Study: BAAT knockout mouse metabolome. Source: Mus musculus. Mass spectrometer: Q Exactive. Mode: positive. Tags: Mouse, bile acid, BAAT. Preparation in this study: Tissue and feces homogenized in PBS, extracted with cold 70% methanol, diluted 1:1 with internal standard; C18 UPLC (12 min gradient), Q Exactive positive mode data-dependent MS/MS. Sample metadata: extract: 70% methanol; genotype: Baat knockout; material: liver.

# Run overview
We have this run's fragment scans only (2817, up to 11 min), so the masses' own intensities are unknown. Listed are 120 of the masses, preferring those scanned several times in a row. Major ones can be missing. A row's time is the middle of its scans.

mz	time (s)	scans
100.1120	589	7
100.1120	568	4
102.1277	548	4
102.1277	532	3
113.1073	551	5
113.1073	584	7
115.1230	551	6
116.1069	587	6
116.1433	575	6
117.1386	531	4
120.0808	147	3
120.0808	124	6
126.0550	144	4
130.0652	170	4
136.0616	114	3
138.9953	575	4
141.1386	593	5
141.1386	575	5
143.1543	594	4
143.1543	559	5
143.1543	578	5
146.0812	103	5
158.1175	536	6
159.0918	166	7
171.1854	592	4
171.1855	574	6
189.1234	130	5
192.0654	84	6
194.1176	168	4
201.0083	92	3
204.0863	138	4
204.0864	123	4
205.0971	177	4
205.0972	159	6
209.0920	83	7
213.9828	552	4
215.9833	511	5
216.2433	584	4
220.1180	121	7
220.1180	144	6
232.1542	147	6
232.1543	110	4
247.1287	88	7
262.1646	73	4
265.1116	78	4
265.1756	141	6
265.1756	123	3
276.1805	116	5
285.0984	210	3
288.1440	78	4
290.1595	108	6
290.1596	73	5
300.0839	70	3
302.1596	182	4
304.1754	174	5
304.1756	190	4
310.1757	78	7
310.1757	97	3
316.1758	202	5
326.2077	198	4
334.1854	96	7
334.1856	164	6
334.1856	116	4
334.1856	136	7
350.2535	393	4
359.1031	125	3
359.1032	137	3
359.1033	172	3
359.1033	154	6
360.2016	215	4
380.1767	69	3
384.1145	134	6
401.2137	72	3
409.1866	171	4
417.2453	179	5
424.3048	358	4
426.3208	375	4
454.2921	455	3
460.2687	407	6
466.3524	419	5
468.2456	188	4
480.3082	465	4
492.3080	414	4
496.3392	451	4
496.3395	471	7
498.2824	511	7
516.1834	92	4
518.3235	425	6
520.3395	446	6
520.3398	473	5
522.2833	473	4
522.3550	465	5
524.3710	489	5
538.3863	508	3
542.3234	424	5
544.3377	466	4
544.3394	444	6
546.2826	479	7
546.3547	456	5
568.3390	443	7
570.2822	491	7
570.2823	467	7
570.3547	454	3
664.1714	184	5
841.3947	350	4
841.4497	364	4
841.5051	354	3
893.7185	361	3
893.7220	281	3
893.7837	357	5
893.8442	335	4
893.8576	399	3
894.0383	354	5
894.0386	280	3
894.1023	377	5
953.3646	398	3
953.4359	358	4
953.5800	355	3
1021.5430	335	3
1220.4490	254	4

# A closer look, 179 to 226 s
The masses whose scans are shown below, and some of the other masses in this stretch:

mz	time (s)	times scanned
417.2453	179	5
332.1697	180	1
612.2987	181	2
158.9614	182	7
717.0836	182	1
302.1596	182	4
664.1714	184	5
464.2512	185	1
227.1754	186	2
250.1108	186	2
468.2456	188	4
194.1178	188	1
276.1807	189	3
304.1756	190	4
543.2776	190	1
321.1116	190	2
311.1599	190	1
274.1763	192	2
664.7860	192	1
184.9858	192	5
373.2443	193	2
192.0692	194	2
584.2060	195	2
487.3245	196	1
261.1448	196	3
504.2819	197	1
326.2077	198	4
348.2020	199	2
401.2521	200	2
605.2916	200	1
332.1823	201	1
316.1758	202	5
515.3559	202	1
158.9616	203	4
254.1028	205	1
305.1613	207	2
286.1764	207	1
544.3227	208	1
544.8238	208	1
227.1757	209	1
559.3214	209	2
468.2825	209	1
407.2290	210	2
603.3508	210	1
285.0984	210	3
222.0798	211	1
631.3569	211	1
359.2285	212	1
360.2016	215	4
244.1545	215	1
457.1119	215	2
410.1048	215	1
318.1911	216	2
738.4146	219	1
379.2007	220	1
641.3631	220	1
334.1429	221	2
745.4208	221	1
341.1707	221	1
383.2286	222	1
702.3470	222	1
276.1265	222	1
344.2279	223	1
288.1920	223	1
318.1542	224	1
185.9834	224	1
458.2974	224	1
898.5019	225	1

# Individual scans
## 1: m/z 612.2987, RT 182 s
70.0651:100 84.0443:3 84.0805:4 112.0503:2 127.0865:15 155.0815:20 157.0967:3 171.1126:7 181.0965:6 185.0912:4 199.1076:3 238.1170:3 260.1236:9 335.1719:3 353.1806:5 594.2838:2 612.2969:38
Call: C26H42N7O10+; most likely C26H41N7O10 as [M+H]+. No structure assigned. Estimated probability 0.82. Likely class: Polypeptides.
Peak assignments:
m/z 612.2969 C26H42N7O10+ (precursor)
m/z 260.1236 C10H18N3O5+
m/z 185.0912 C8H13N2O3+
m/z 181.0965 C9H13N2O2+
m/z 171.1126 C8H15N2O2+
m/z 155.0815 C7H11N2O2+
m/z 127.0865 C6H11N2O+
m/z 70.0651 C4H8N+

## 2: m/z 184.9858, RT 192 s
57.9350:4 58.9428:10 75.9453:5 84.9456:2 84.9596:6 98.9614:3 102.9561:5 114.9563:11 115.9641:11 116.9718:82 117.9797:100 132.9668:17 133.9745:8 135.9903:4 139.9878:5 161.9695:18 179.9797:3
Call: Likely inorganic or metal-containing ion. Estimated probability 0.80.

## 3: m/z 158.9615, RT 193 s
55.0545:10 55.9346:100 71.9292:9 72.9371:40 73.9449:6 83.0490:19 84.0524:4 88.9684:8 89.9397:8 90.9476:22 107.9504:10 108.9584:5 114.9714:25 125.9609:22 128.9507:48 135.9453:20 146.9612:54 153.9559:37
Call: Likely salt cluster ion. Estimated probability 0.80.

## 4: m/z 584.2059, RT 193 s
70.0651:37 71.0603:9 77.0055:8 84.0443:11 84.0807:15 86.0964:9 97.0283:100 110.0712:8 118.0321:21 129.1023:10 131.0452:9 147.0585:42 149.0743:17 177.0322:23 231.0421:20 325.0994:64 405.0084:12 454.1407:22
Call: C21H38N5O10S2+; most likely C21H37N5O10S2 as [M+H]+. No structure assigned. This scan alone may not settle the call. Estimated probability 0.84.
Structure candidates for C21H37N5O10S2 [M+H]+, most likely first:
CC(C)(CO)C(O)C(=O)NCCC(=O)NCCSSCC(NC(=O)CCC(N)C(=O)O)C(=O)NCC(=O)O (in silico) 0.16
not listed 0.84
Peak assignments:
m/z 177.0322 C5H9N2O3S+
m/z 149.0743 C5H13N2OS+
m/z 147.0585 C5H11N2OS+
m/z 131.0452 C4H7N2O3+
m/z 118.0321 C4H8NOS+
m/z 110.0712 C5H8N3+
m/z 97.0283 C5H5O2+
m/z 86.0964 C5H12N+
m/z 84.0807 C5H10N+
m/z 84.0443 C4H6NO+
m/z 77.0055 C2H5OS+
m/z 71.0603 C3H7N2+
m/z 70.0651 C4H8N+

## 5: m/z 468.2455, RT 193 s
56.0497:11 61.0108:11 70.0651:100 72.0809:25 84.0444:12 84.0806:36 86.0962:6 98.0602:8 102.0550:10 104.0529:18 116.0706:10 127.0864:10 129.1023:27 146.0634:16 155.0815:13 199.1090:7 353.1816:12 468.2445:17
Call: Best ion formula, uncertain: C21H34N5O7+. This ion alone may not settle the call. Estimated probability 0.61.
Peak assignments:
m/z 468.2445 C21H34N5O7+ (precursor)
m/z 353.1816 C16H25N4O5+ (loss of C5H9NO2)
m/z 155.0815 C7H11N2O2+
m/z 127.0864 C6H11N2O+
m/z 116.0706 C5H10NO2+
m/z 102.0550 C4H8NO2+
m/z 98.0602 C5H8NO+
m/z 86.0962 C5H12N+
m/z 84.0806 C5H10N+
m/z 84.0444 C4H6NO+
m/z 72.0809 C4H10N+
m/z 70.0651 C4H8N+
m/z 56.0497 C3H6N+

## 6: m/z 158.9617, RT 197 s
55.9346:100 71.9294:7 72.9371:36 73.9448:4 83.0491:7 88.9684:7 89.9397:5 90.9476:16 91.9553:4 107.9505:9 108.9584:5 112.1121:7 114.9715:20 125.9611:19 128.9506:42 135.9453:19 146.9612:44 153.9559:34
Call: Likely salt cluster ion. Estimated probability 0.80.

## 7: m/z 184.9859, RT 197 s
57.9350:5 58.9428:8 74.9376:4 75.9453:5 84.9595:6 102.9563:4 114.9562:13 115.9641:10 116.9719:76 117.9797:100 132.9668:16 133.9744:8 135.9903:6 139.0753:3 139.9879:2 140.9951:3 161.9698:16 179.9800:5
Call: Likely inorganic or metal-containing ion. Estimated probability 0.80.

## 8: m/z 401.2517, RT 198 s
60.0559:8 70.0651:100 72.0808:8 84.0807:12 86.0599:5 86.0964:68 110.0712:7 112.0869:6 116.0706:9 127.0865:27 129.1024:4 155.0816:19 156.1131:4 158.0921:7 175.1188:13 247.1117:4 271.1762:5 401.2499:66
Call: Best ion formula, uncertain: C17H33N6O5+. Estimated probability 0.57.
Peak assignments:
m/z 401.2499 C17H33N6O5+ (precursor)
m/z 271.1762 C12H23N4O3+ (loss of C5H10N2O2)
m/z 175.1188 C6H15N4O2+
m/z 158.0921 C6H12N3O2+
m/z 156.1131 C7H14N3O+
m/z 155.0816 C7H11N2O2+
m/z 127.0865 C6H11N2O+
m/z 116.0706 C5H10NO2+
m/z 112.0869 C5H10N3+
m/z 110.0712 C5H8N3+
m/z 86.0964 C5H12N+
m/z 86.0599 C4H8NO+
m/z 84.0807 C5H10N+
m/z 72.0808 C4H10N+
m/z 70.0651 C4H8N+

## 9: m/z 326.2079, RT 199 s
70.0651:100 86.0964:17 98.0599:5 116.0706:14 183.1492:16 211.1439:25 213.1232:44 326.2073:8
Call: Tentatively Ile-Pro-Pro, CCC(C)C(N)C(=O)N1CCCC1C(=O)N1CCCC1C(=O)O or a related isomer (C16H27N3O4, [M+H]+). Estimated probability 0.57. Likely class: Polypeptides.
Peak assignments:
m/z 326.2073 C16H28N3O4+ (precursor)
m/z 213.1232 C10H17N2O3+ (loss of C6H11NO)
m/z 211.1439 C11H19N2O2+ (loss of C5H9NO2)
m/z 183.1492 C10H19N2O+ (loss of C6H9NO3)
m/z 116.0706 C5H10NO2+
m/z 98.0599 C5H8NO+
m/z 86.0964 C5H12N+
m/z 70.0651 C4H8N+

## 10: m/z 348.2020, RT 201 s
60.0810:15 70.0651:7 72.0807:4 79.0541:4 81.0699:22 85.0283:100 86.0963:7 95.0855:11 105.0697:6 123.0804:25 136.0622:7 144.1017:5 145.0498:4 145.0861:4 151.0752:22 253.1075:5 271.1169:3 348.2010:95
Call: Tentatively the lipid CAR 9:1;O3 (C16H29NO7, [M+H]+). Estimated probability 0.73.
Peak assignments:
m/z 348.2010 C16H30NO7+ (precursor)
m/z 253.1075 C13H17O5+
m/z 151.0752 C9H11O2+
m/z 145.0861 C7H13O3+
m/z 144.1017 C7H14NO2+
m/z 123.0804 C8H11O+
m/z 105.0697 C8H9+
m/z 95.0855 C7H11+
m/z 86.0963 C5H12N+
m/z 85.0283 C4H5O2+
m/z 81.0699 C6H9+
m/z 70.0651 C4H8N+
m/z 60.0810 C3H10N+

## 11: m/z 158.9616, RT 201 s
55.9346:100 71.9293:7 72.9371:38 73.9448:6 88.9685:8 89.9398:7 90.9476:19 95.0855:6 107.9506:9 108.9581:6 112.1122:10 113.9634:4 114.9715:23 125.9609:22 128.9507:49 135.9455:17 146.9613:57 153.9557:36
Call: Likely salt cluster ion. Estimated probability 0.80.

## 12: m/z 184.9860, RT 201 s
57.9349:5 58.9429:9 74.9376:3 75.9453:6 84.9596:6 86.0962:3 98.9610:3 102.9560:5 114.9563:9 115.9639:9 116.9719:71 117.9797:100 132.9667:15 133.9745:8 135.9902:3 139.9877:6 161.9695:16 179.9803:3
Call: Likely inorganic or metal-containing ion. Estimated probability 0.80.

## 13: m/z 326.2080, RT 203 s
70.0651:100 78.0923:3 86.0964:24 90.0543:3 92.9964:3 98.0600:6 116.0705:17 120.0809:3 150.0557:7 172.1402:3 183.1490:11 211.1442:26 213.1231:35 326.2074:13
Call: Tentatively Ile-Pro-Pro, CCC(C)C(N)C(=O)N1CCCC1C(=O)N1CCCC1C(=O)O or a related isomer (C16H27N3O4, [M+H]+). Estimated probability 0.57. Likely class: Polypeptides.
Peak assignments:
m/z 326.2074 C16H28N3O4+ (precursor)
m/z 213.1231 C10H17N2O3+ (loss of C6H11NO)
m/z 211.1442 C11H19N2O2+ (loss of C5H9NO2)
m/z 183.1490 C10H19N2O+ (loss of C6H9NO3)
m/z 150.0557 C8H8NO2+ (loss of C8H20N2O2)
m/z 116.0705 C5H10NO2+
m/z 98.0600 C5H8NO+
m/z 86.0964 C5H12N+
m/z 70.0651 C4H8N+

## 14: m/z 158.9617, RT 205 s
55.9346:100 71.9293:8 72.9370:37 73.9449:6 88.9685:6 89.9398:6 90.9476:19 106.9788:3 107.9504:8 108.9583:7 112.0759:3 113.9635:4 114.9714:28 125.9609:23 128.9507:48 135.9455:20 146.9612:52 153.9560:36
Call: Likely salt cluster ion. Estimated probability 0.80.

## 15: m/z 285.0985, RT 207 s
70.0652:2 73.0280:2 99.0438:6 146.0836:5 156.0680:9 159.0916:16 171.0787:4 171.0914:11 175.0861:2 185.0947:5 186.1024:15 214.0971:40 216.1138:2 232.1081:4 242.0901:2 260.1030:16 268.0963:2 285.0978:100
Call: Small ions: 171.0914 C11H11N2+, 159.0916 C10H11N2+, 99.0438 C5H7O2+. Possible markers: 159.0916 (tryptophan immonium). No formula scored well. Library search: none.

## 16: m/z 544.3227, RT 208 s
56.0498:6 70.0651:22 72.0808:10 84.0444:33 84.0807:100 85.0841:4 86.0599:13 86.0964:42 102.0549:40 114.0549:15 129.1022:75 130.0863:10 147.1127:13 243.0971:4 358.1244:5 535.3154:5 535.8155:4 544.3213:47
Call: Small ions: 147.1127 C6H15N2O2+, 130.0863 C6H12NO2+, 114.0549 C5H8NO2+, 102.0549 C4H8NO2+, 86.0964 C5H12N+, 86.0599 C4H8NO+, 84.0807 C5H10N+, 84.0444 C4H6NO+, 72.0808 C4H10N+, 70.0651 C4H8N+, 56.0498 C3H6N+. Possible markers: 86.0964 (leucine or isoleucine immonium), 84.0807 (lysine or pipecolate immonium), 84.0444 (glutamate or glutamine fragment). Tentative formulas, best first: C26H46N3O9+ 0.37. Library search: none.

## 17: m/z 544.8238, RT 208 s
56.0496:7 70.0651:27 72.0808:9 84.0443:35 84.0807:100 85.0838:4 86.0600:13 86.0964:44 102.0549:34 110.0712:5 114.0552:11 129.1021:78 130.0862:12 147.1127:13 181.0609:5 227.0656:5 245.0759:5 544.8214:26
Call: Small ions: 147.1127 C6H15N2O2+, 130.0862 C6H12NO2+, 114.0552 C5H8NO2+, 102.0549 C4H8NO2+, 86.0964 C5H12N+, 86.0600 C4H8NO+, 84.0807 C5H10N+, 84.0443 C4H6NO+, 72.0808 C4H10N+, 70.0651 C4H8N+, 56.0496 C3H6N+. Possible markers: 86.0964 (leucine or isoleucine immonium), 84.0807 (lysine or pipecolate immonium), 84.0443 (glutamate or glutamine fragment). No formula scored well. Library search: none.

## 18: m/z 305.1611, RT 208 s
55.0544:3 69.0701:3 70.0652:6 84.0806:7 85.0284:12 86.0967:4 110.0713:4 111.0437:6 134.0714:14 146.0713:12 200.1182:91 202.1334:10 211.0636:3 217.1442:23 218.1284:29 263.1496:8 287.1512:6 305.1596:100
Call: Tentative formulas, best first: C15H21N4O3+ 0.79. If right, neutral C15H20N4O3, [M+H]+. If C15H21N4O3+: fragment formulas: 287.1512 C15H19N4O2+, 263.1496 C13H19N4O2+, 218.1284 C12H16N3O+, 217.1442 C12H17N4+, 202.1334 C12H16N3+, 200.1182 C12H14N3+, 146.0713 C8H8N3+, 134.0714 C7H8N3+, 111.0437 C6H7O2+, 110.0713 C5H8N3+, 86.0967 C5H12N+, 85.0284 C4H5O2+, 84.0806 C5H10N+, 70.0652 C4H8N+. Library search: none.

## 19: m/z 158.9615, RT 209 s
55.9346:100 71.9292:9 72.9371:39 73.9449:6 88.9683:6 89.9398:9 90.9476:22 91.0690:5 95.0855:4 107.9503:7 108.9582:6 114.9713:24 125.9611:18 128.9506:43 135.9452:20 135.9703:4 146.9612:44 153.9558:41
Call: Likely salt cluster ion. Estimated probability 0.80.

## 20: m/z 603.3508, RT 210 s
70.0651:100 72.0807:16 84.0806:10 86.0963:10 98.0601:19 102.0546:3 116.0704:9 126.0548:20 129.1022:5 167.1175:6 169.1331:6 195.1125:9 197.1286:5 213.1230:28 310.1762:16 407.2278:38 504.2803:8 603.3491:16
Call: [M+H]+ of C30H46N6O7; probably CC(C)C(N)C(=O)N1CCCC1C(=O)N1CCCC1C(=O)N1CCCC1C(=O)N1CCCC1C(=O)N1CCCC1C(=O)O or a near isomer. Estimated probability 0.77. Likely class: Polypeptides.
Peak assignments:
m/z 603.3491 C30H47N6O7+ (precursor)
m/z 504.2803 C25H38N5O6+ (loss of C5H9NO)
m/z 407.2278 C20H31N4O5+ (loss of C10H16N2O2)
m/z 310.1762 C15H24N3O4+
m/z 213.1230 C10H17N2O3+
m/z 197.1286 C10H17N2O2+
m/z 195.1125 C10H15N2O2+
m/z 169.1331 C9H17N2O+
m/z 167.1175 C9H15N2O+
m/z 126.0548 C6H8NO2+
m/z 116.0704 C5H10NO2+
m/z 98.0601 C5H8NO+
m/z 86.0963 C5H12N+
m/z 84.0806 C5H10N+
m/z 72.0807 C4H10N+
m/z 70.0651 C4H8N+

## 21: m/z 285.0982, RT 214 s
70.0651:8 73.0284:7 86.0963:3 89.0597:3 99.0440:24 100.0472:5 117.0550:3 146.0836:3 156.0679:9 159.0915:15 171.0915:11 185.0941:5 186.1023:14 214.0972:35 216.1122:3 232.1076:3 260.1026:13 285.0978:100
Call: Best ion formula, uncertain: C14H13N4O3+. Estimated probability 0.64.
Structure candidates for C14H12N4O3 [M+H]+, most likely first:
Cc1cc2nc3c(=O)[nH]c(=O)nc-3n(CC=O)c2cc1C 0.10
not listed 0.90
Peak assignments:
m/z 285.0978 C14H13N4O3+ (precursor)
m/z 214.0972 C12H12N3O+ (loss of C2HNO2)
m/z 186.1023 C11H12N3+ (loss of C3HNO3)
m/z 185.0941 C11H11N3+•
m/z 171.0915 C11H11N2+ (loss of C3H2N2O3)
m/z 159.0915 C10H11N2+ (loss of C4H2N2O3)
m/z 156.0679 C10H8N2+•
m/z 99.0440 C5H7O2+ (loss of C9H6N4O)
m/z 73.0284 C3H5O2+
m/z 70.0651 C4H8N+

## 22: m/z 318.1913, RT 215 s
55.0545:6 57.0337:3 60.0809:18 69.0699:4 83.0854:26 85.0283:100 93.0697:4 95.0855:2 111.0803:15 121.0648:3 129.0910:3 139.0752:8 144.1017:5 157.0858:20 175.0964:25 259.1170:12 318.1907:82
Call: Tentatively the lipid CAR 8:1;O2 (C15H27NO6, [M+H]+). Estimated probability 0.69.
Peak assignments:
m/z 318.1907 C15H28NO6+ (precursor)
m/z 259.1170 C12H19O6+ (loss of C3H9N)
m/z 175.0964 C8H15O4+ (loss of C7H13NO2)
m/z 157.0858 C8H13O3+ (loss of C7H15NO3)
m/z 144.1017 C7H14NO2+ (loss of C8H14O4)
m/z 139.0752 C8H11O2+ (loss of C7H17NO4)
m/z 111.0803 C7H11O+
m/z 85.0283 C4H5O2+
m/z 83.0854 C6H11+
m/z 60.0809 C3H10N+
m/z 55.0545 C4H7+

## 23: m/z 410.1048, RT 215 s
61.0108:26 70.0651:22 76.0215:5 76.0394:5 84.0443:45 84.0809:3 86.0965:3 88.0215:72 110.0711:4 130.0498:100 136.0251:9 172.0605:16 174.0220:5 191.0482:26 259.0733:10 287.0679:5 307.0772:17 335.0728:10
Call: C14H24N3O7S2+; most likely C14H23N3O7S2 as [M+H]+. No structure assigned. Estimated probability 0.82.
Structure candidates for C14H23N3O7S2 [M+H]+, most likely first:
CSCSCC(NC(=O)CCC(NC(C)=O)C(=O)O)C(=O)NCC(=O)O (in silico) 0.13
CSCSCC(NC(=O)C(CCC(=O)O)NC(C)=O)C(=O)NCC(=O)O 0.08
CSSCCC(NC(=O)CCC(NC(C)=O)C(=O)O)C(=O)NCC(=O)O (in silico) 0.03
not listed 0.76
Peak assignments:
m/z 335.0728 C12H19N2O5S2+ (loss of C2H5NO2)
m/z 307.0772 C11H19N2O4S2+ (loss of C3H5NO3)
m/z 259.0733 C10H15N2O4S+ (loss of C4H9NO3S)
m/z 174.0220 C6H8NO3S+
m/z 172.0605 C7H10NO4+
m/z 136.0251 C4H10NS2+
m/z 130.0498 C5H8NO3+
m/z 88.0215 C3H6NS+
m/z 84.0443 C4H6NO+
m/z 76.0394 C2H6NO2+
m/z 76.0215 C2H6NS+
m/z 70.0651 C4H8N+
m/z 61.0108 C2H5S+

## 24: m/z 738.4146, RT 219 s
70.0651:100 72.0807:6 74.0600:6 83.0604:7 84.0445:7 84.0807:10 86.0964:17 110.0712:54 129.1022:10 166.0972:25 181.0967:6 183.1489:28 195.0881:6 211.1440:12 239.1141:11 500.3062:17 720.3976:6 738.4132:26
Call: Small ions: 166.0972 C8H12N3O+, 110.0712 C5H8N3+, 86.0964 C5H12N+, 84.0807 C5H10N+, 84.0445 C4H6NO+, 83.0604 C4H7N2+, 74.0600 C3H8NO+, 72.0807 C4H10N+, 70.0651 C4H8N+. Possible markers: 110.0712 (histidine immonium), 86.0964 (leucine or isoleucine immonium), 70.0651 (proline immonium). No formula scored well. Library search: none.

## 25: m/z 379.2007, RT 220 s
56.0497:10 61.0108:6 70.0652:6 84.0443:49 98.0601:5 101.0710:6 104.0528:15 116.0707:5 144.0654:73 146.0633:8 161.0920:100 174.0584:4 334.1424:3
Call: Small ions: 161.0920 C6H13N2O3+, 144.0654 C6H10NO3+, 101.0710 C4H9N2O+, 98.0601 C5H8NO+, 84.0443 C4H6NO+, 70.0652 C4H8N+, 56.0497 C3H6N+. Possible markers: 84.0443 (glutamate or glutamine fragment). Tentative formulas, best first: C23H27N2O3+ 0.23. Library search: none.

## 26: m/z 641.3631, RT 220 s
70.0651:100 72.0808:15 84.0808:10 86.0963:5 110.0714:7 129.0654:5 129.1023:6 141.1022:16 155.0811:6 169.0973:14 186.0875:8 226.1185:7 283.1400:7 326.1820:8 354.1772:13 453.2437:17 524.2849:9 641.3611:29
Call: Small ions: 169.0973 C8H13N2O2+, 141.1022 C7H13N2O+, 129.0654 C5H9N2O2+, 110.0714 C5H8N3+, 86.0963 C5H12N+, 84.0808 C5H10N+, 72.0808 C4H10N+, 70.0651 C4H8N+. Possible markers: 70.0651 (proline immonium). No formula scored well. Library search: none.

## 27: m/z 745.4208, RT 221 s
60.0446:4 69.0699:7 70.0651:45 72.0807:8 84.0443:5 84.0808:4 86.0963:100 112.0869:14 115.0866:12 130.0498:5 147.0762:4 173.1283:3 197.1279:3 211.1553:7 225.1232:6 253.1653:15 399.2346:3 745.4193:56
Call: Best ion formula, uncertain: C31H57N10O11+. Estimated probability 0.57.
Peak assignments:
m/z 745.4193 C31H57N10O11+ (precursor)
m/z 225.1232 C11H17N2O3+
m/z 211.1553 C10H19N4O+
m/z 147.0762 C5H11N2O3+
m/z 130.0498 C5H8NO3+
m/z 115.0866 C5H11N2O+
m/z 112.0869 C5H10N3+
m/z 86.0963 C5H12N+
m/z 84.0443 C4H6NO+
m/z 72.0807 C4H10N+
m/z 70.0651 C4H8N+
m/z 69.0699 C5H9+

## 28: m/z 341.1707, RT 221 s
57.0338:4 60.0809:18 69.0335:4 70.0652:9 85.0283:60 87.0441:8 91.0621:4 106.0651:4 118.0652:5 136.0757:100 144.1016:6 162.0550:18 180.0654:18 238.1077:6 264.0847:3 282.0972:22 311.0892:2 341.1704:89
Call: Best ion formula, uncertain: C16H25N2O6+. Estimated probability 0.66.
Peak assignments:
m/z 341.1704 C16H25N2O6+ (precursor)
m/z 282.0972 C13H16NO6+ (loss of C3H9N)
m/z 238.1077 C12H16NO4+ (loss of C4H9NO2)
m/z 180.0654 C9H10NO3+ (loss of C7H15NO3)
m/z 162.0550 C9H8NO2+ (loss of C7H17NO4)
m/z 144.1016 C7H14NO2+ (loss of C9H11NO4)
m/z 118.0652 C8H8N+
m/z 87.0441 C4H7O2+
m/z 85.0283 C4H5O2+
m/z 70.0652 C4H8N+
m/z 60.0809 C3H10N+

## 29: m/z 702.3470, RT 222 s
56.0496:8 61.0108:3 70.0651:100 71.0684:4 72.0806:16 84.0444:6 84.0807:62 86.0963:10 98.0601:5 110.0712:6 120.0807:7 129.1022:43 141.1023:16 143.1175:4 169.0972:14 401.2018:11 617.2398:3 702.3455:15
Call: C30H52N7O10S+; most likely C30H51N7O10S as [M+H]+. No structure assigned. Estimated probability 0.87.
Peak assignments:
m/z 702.3455 C30H52N7O10S+ (precursor)
m/z 169.0972 C8H13N2O2+
m/z 143.1175 C7H15N2O+
m/z 141.1023 C7H13N2O+
m/z 110.0712 C5H8N3+
m/z 98.0601 C5H8NO+
m/z 86.0963 C5H12N+
m/z 84.0807 C5H10N+
m/z 84.0444 C4H6NO+
m/z 72.0806 C4H10N+
m/z 70.0651 C4H8N+
m/z 56.0496 C3H6N+

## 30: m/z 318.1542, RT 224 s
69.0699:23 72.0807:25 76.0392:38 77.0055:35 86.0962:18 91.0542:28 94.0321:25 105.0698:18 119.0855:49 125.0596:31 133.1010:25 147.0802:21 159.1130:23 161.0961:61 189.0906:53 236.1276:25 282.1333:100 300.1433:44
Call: Ion formula C14H24NO7+; adduct and structure open. Estimated probability 0.98.
Peak assignments:
m/z 300.1433 C14H22NO6+ (loss of H2O)
m/z 282.1333 C14H20NO5+ (loss of 2 H2O)
m/z 236.1276 C13H18NO3+
m/z 189.0906 C12H13O2+
m/z 161.0961 C11H13O+
m/z 147.0802 C10H11O+
m/z 133.1010 C10H13+ (loss of C4H11NO7)
m/z 125.0596 C7H9O2+ (loss of C7H15NO5)
m/z 119.0855 C9H11+ (loss of C5H13NO7)
m/z 105.0698 C8H9+
m/z 91.0542 C7H7+
m/z 86.0962 C5H12N+
m/z 76.0392 C2H6NO2+
m/z 72.0807 C4H10N+
m/z 69.0699 C5H9+

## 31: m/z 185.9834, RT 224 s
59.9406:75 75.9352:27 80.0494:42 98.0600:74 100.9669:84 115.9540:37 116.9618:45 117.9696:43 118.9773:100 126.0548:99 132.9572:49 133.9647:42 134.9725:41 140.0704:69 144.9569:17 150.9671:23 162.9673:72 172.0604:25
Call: Likely inorganic or metal-containing ion. Estimated probability 0.80.

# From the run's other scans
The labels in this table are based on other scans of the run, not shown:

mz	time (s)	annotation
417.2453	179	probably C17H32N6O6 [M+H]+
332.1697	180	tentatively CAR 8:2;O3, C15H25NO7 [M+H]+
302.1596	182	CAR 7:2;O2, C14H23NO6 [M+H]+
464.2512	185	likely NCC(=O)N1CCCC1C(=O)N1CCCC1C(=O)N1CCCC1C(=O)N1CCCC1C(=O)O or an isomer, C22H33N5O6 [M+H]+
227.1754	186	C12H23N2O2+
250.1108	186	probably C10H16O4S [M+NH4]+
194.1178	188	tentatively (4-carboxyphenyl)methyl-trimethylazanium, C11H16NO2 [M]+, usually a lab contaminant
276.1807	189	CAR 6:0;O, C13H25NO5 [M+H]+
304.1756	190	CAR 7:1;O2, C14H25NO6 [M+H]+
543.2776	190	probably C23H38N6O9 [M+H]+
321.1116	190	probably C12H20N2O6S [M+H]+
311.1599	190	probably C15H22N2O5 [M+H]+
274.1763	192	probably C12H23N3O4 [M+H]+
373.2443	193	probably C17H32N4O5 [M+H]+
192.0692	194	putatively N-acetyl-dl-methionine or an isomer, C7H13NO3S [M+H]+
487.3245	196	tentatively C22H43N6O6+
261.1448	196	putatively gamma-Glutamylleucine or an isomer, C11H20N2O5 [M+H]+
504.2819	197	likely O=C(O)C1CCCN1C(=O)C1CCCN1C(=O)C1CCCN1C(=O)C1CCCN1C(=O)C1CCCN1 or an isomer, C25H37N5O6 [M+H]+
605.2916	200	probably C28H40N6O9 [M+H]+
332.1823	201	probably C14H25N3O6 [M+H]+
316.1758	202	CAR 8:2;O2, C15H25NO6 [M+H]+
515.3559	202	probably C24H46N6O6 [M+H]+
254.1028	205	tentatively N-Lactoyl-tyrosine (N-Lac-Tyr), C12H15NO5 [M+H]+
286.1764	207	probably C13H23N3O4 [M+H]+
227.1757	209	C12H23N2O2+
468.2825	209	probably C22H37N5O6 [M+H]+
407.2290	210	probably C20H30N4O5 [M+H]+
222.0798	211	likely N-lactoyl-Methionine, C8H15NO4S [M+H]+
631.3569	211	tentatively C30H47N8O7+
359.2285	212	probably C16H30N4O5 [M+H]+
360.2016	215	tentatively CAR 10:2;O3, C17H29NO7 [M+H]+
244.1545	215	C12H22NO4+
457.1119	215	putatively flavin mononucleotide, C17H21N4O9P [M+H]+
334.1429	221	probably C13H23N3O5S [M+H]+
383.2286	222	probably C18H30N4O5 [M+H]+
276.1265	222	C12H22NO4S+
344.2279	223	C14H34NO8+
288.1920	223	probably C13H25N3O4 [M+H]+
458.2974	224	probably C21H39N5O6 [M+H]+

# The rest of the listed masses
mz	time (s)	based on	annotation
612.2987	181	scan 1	probably C26H41N7O10 [M+H]+
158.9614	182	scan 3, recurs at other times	probably a salt cluster ion (perhaps background, or a peak's tail)
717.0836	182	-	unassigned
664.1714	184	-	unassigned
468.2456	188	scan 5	tentatively C21H34N5O7+
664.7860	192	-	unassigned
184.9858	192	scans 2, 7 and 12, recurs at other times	probably an inorganic or metal-containing ion (perhaps background, or a peak's tail)
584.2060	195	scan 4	probably C21H37N5O10S2 [M+H]+
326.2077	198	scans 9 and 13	tentatively Ile-Pro-Pro or an isomer, C16H27N3O4 [M+H]+
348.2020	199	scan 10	tentatively CAR 9:1;O3, C16H29NO7 [M+H]+
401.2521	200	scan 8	tentatively C17H33N6O5+
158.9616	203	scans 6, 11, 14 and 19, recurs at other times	probably a salt cluster ion (perhaps background, or a peak's tail)
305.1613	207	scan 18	unassigned
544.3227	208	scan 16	unassigned
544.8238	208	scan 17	unassigned
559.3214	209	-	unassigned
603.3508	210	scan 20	likely CC(C)C(N)C(=O)N1CCCC1C(=O)N1CCCC1C(=O)N1CCCC1C(=O)N1CCCC1C(=O)N1CCCC1C(=O)O or an isomer, C30H46N6O7 [M+H]+
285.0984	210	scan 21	tentatively C14H13N4O3+
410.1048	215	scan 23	probably C14H23N3O7S2 [M+H]+
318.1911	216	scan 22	tentatively CAR 8:1;O2, C15H27NO6 [M+H]+
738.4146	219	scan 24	unassigned
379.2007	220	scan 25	unassigned
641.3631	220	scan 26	unassigned
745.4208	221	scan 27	tentatively C31H57N10O11+
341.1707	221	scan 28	tentatively C16H25N2O6+
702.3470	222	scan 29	probably C30H51N7O10S [M+H]+
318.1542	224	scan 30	C14H24NO7+
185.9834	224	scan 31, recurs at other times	probably an inorganic or metal-containing ion (perhaps background, or a peak's tail)
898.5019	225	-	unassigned